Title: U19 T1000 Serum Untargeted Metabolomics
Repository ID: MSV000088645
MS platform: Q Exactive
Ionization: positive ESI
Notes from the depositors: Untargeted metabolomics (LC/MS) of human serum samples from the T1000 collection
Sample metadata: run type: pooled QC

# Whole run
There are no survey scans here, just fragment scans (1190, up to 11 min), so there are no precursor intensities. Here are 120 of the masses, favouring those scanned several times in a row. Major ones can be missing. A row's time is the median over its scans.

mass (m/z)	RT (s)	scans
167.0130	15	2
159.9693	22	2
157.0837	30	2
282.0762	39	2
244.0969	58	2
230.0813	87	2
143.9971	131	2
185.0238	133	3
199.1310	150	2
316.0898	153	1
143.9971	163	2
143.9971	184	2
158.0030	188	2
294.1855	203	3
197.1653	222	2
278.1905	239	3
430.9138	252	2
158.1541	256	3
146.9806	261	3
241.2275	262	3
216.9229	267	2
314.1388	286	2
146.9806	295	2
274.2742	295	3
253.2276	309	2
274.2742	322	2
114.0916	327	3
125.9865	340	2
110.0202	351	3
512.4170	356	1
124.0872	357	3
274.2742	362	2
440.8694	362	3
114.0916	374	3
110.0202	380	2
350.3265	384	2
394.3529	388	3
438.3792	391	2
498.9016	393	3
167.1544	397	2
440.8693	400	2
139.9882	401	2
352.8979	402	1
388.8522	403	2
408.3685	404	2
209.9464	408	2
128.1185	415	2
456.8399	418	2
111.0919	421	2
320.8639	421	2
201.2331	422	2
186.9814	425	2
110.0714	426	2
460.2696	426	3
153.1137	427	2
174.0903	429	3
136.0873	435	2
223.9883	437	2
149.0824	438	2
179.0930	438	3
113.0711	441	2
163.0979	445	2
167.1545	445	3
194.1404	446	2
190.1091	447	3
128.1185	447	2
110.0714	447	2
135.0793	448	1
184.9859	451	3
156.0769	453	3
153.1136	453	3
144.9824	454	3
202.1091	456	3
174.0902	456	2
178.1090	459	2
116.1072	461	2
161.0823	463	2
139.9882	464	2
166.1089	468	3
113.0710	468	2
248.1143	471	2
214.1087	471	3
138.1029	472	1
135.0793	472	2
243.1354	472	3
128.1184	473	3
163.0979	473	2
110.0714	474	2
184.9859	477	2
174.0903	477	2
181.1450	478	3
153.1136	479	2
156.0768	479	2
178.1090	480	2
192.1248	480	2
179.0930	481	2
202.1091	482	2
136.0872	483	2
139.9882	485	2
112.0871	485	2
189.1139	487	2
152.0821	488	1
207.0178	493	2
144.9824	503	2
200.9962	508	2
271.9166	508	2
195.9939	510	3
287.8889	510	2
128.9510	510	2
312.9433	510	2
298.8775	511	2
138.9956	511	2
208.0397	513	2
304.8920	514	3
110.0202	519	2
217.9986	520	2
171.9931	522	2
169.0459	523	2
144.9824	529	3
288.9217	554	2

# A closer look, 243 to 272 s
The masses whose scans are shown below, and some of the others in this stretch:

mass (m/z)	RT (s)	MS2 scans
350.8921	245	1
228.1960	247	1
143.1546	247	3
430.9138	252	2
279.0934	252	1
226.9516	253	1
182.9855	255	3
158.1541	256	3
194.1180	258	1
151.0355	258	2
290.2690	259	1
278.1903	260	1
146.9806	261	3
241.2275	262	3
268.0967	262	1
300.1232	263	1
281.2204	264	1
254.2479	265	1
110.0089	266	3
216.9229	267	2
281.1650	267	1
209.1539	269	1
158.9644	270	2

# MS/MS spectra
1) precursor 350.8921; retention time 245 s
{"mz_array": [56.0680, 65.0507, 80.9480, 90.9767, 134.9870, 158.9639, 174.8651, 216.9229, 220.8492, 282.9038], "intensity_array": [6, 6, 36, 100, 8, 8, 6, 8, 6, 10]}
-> Reads as inorganic or metal-containing ion. Confidence 0.80.

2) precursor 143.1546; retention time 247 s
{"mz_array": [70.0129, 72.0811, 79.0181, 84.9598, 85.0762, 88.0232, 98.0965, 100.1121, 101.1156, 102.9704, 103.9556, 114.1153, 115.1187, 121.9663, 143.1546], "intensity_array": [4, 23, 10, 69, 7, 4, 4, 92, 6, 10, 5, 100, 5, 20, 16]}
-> Ion C8H19N2+, likely [M+H]+ of C8H18N2; structure open. Confidence 0.75.
Peak formulas, by exact mass:
- 72.0811 = C4H10N+ loss of C4H9N
- 85.0762 = C4H9N2+ loss of C4H10
- 100.1121 = C6H14N+ loss of C2H5N
- 143.1546 = C8H19N2+ precursor

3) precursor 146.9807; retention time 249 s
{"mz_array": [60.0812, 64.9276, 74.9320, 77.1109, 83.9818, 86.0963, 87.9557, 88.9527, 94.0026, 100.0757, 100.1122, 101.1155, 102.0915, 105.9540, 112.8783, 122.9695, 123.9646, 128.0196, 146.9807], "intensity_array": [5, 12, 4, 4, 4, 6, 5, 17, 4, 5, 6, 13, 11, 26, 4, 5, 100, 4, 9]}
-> Reads as inorganic or metal-containing ion. Confidence 0.80.

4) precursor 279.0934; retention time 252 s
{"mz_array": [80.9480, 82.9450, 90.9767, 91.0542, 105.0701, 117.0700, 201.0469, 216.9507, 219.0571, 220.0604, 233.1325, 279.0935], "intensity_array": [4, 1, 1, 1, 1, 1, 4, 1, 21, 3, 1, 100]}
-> Tentative composition C18H16OP+.

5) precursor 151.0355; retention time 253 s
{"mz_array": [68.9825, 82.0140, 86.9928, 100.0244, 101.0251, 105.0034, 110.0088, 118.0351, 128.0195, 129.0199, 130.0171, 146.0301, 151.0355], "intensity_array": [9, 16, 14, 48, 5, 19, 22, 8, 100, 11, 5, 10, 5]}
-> Reads as magnesium adduct ion (MgC5H7N2O2+). Confidence 0.79.

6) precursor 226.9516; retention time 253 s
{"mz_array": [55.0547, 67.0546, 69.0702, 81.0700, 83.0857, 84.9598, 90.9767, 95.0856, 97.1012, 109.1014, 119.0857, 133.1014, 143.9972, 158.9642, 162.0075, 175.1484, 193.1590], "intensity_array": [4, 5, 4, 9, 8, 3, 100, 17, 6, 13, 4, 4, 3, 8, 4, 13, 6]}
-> Reads as salt cluster ion. Confidence 0.95.

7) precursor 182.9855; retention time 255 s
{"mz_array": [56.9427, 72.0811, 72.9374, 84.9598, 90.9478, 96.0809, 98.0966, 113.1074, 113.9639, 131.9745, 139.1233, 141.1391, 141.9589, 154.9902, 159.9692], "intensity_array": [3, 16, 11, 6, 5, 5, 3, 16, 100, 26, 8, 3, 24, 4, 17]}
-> Reads as inorganic or metal-containing ion. Confidence 0.80.

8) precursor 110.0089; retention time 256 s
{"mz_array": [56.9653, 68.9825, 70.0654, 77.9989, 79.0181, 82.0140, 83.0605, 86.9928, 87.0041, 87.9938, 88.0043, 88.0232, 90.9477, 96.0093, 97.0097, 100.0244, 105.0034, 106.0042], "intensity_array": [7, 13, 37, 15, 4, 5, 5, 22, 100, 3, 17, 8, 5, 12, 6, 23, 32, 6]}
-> Reads as magnesium adduct ion (MgC3H4NO2+). Confidence 0.94.

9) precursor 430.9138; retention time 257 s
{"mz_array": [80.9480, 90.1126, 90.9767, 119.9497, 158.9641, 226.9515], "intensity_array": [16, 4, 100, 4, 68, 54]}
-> Reads as salt cluster ion. Confidence 0.84.

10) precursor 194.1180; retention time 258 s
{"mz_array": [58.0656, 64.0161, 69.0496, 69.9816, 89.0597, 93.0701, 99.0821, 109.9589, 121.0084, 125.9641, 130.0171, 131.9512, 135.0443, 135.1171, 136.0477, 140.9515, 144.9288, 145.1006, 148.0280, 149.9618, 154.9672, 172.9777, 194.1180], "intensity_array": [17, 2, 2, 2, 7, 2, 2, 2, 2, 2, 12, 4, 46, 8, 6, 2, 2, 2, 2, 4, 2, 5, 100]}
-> Tentative composition C11H16NO2+. Confidence 0.62.
Peak formulas, by exact mass:
- 58.0656 = C3H8N+ loss of C8H8O2
- 93.0701 = C7H9+ loss of C4H7NO2
- 135.0443 = C8H7O2+ loss of C3H9N
- 135.1171 = C10H15+ loss of CHNO2
- 194.1180 = C11H16NO2+ precursor
Possible structures (probability):
- (3-carboxyphenyl)methyl-trimethylazanium, C[N+](C)(C)Cc1cccc(C(=O)O)c1 as [M]+, p=0.34
- (4-carboxyphenyl)methyl-trimethylazanium, C[N+](C)(C)Cc1ccc(C(=O)O)cc1 as [M]+, p=0.12
- 1,3-Benzodioxolylbutanamine, CCC(N)Cc1ccc2c(c1)OCO2 as [M+H]+, p=0.05
- none of these, p=0.49

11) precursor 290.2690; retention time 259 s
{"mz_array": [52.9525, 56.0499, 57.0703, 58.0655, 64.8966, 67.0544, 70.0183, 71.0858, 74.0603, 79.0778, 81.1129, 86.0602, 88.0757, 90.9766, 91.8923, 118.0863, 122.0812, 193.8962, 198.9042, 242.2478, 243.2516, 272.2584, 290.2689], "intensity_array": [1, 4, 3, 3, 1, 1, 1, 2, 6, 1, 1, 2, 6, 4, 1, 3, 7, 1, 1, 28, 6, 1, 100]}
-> Ion C16H36NO3+, likely [M+H]+ of C16H35NO3; structure open. Confidence 0.89. Likely class: Organonitrogen compounds.
Peak formulas, by exact mass:
- 56.0499 = C3H6N+
- 57.0703 = C4H9+
- 58.0655 = C3H8N+
- 71.0858 = C5H11+
- 74.0603 = C3H8NO+
- 86.0602 = C4H8NO+
- 88.0757 = C4H10NO+
- 118.0863 = C5H12NO2+ loss of C11H24O
- 122.0812 = C4H12NO3+ loss of C12H24
- 242.2478 = C15H32NO+ loss of CH4O2
- 272.2584 = C16H34NO2+ loss of H2O
- 290.2689 = C16H36NO3+ precursor
Possible structures for C16H35NO3 [M+H]+ (probability):
- N,N-bis(2-hydroxyethyl)dodecan-1-amine oxide, CCCCCCCCCCCC[N+]([O-])(CCO)CCO, p=0.49
- none of these, p=0.51

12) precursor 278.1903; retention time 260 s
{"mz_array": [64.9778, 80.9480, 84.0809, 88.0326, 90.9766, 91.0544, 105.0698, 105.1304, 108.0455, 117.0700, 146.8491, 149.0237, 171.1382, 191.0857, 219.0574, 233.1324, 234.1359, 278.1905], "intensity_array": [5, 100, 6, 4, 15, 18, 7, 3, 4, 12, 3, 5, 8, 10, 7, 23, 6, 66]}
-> Ion formula C20H24N+; adduct and structure open.

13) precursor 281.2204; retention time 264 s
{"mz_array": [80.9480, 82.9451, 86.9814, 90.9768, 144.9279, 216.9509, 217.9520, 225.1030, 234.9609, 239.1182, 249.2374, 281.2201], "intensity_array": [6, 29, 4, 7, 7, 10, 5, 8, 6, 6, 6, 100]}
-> Ion formula C14H30N2NaO2+; adduct and structure open. This ion alone may not settle the call.

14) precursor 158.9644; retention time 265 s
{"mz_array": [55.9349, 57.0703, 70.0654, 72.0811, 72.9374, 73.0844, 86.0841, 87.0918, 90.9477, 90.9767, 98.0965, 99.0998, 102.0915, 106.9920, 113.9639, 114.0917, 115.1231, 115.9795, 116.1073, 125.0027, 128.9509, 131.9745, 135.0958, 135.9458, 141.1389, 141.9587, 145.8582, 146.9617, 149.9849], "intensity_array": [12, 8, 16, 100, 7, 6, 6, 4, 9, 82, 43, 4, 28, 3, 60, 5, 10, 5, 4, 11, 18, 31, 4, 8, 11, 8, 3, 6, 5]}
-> Reads as salt cluster ion. A better scan would help confirm this. Confidence 0.78.

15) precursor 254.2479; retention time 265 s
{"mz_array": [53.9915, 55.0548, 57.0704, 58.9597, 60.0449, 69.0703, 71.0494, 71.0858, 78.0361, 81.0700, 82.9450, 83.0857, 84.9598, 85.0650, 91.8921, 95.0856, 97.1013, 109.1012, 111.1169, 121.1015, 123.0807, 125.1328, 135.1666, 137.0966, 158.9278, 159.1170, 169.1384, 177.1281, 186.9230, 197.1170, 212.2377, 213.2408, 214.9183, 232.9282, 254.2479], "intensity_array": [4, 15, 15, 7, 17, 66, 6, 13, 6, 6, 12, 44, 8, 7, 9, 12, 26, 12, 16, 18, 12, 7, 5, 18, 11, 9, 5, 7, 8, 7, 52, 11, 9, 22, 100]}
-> Ion C16H32NO+, likely [M+H]+ of C16H31NO; structure open. Confidence 0.89.
Peak formulas, by exact mass:
- 55.0548 = C4H7+ loss of C12H25NO
- 57.0704 = C4H9+ loss of C12H23NO
- 60.0449 = C2H6NO+ loss of C14H26
- 69.0703 = C5H9+ loss of C11H23NO
- 71.0494 = C4H7O+ loss of C12H25N
- 71.0858 = C5H11+ loss of C11H21NO
- 81.0700 = C6H9+ loss of C10H23NO
- 83.0857 = C6H11+ loss of C10H21NO
- 85.0650 = C5H9O+ loss of C11H23N
- 95.0856 = C7H11+ loss of C9H21NO
- 97.1013 = C7H13+ loss of C9H19NO
- 109.1012 = C8H13+ loss of C8H19NO
- 111.1169 = C8H15+ loss of C8H17NO
- 121.1015 = C9H13+
- 123.0807 = C8H11O+
- 125.1328 = C9H17+ loss of C7H15NO
- 137.0966 = C9H13O+
- 212.2377 = C14H30N+ loss of C2H2O
- 254.2479 = C16H32NO+ precursor
Possible structures for C16H31NO [M+H]+ (probability):
- N-[(E)-tetradec-2-enyl]acetamide, CCCCCCCCCCCC=CCNC(C)=O, p=0.22
- none of these, p=0.78

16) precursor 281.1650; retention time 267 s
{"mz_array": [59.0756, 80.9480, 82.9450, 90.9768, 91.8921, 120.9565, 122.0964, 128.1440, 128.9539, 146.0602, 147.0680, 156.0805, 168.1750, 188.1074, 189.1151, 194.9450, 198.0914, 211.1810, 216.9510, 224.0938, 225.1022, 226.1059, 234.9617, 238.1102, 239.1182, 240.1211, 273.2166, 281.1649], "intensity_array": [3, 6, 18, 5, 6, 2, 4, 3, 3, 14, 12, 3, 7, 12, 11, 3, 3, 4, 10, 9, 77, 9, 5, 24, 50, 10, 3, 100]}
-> Tentative composition C18H21N2O+. Confidence 0.73.
Peak formulas, by exact mass:
- 122.0964 = C8H12N+ loss of C10H9NO
- 146.0602 = C9H8NO+ loss of C9H13N
- 147.0680 = C9H9NO+•
- 156.0805 = C11H10N+ loss of C7H11NO
- 188.1074 = C12H14NO+ loss of C6H7N
- 189.1151 = C12H15NO+•
- 198.0914 = C13H12NO+ loss of C5H9N
- 224.0938 = C14H12N2O+•
- 225.1022 = C14H13N2O+ loss of C4H8
- 238.1102 = C15H14N2O+•
- 239.1182 = C15H15N2O+ loss of C3H6
- 281.1649 = C18H21N2O+ precursor

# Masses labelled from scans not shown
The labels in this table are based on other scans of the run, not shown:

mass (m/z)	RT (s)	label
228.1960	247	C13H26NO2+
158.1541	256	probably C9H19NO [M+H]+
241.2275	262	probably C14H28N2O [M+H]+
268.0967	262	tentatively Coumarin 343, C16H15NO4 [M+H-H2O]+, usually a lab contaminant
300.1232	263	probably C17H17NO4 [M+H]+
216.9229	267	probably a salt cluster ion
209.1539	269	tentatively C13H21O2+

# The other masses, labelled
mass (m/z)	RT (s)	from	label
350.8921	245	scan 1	probably an inorganic or metal-containing ion
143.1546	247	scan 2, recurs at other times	probably C8H18N2 [M+H]+ (perhaps background, or a peak's tail)
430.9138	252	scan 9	probably a salt cluster ion
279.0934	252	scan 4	tentatively C18H16OP+
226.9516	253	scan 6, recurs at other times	probably a salt cluster ion (perhaps background, or a peak's tail)
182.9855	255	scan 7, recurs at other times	probably an inorganic or metal-containing ion (perhaps background, or a peak's tail)
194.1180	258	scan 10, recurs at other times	tentatively C11H16NO2+ (perhaps background, or a peak's tail)
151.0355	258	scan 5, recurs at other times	probably a magnesium adduct ion (perhaps background, or a peak's tail)
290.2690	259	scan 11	probably C16H35NO3 [M+H]+
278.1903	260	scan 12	probably C20H24N+
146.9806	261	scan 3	probably an inorganic or metal-containing ion
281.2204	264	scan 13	probably C14H30N2NaO2+
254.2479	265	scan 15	probably C16H31NO [M+H]+
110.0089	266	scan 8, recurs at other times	probably a magnesium adduct ion (perhaps background, or a peak's tail)
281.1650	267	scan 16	tentatively C18H21N2O+
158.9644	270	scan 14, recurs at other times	probably a salt cluster ion (perhaps background, or a peak's tail)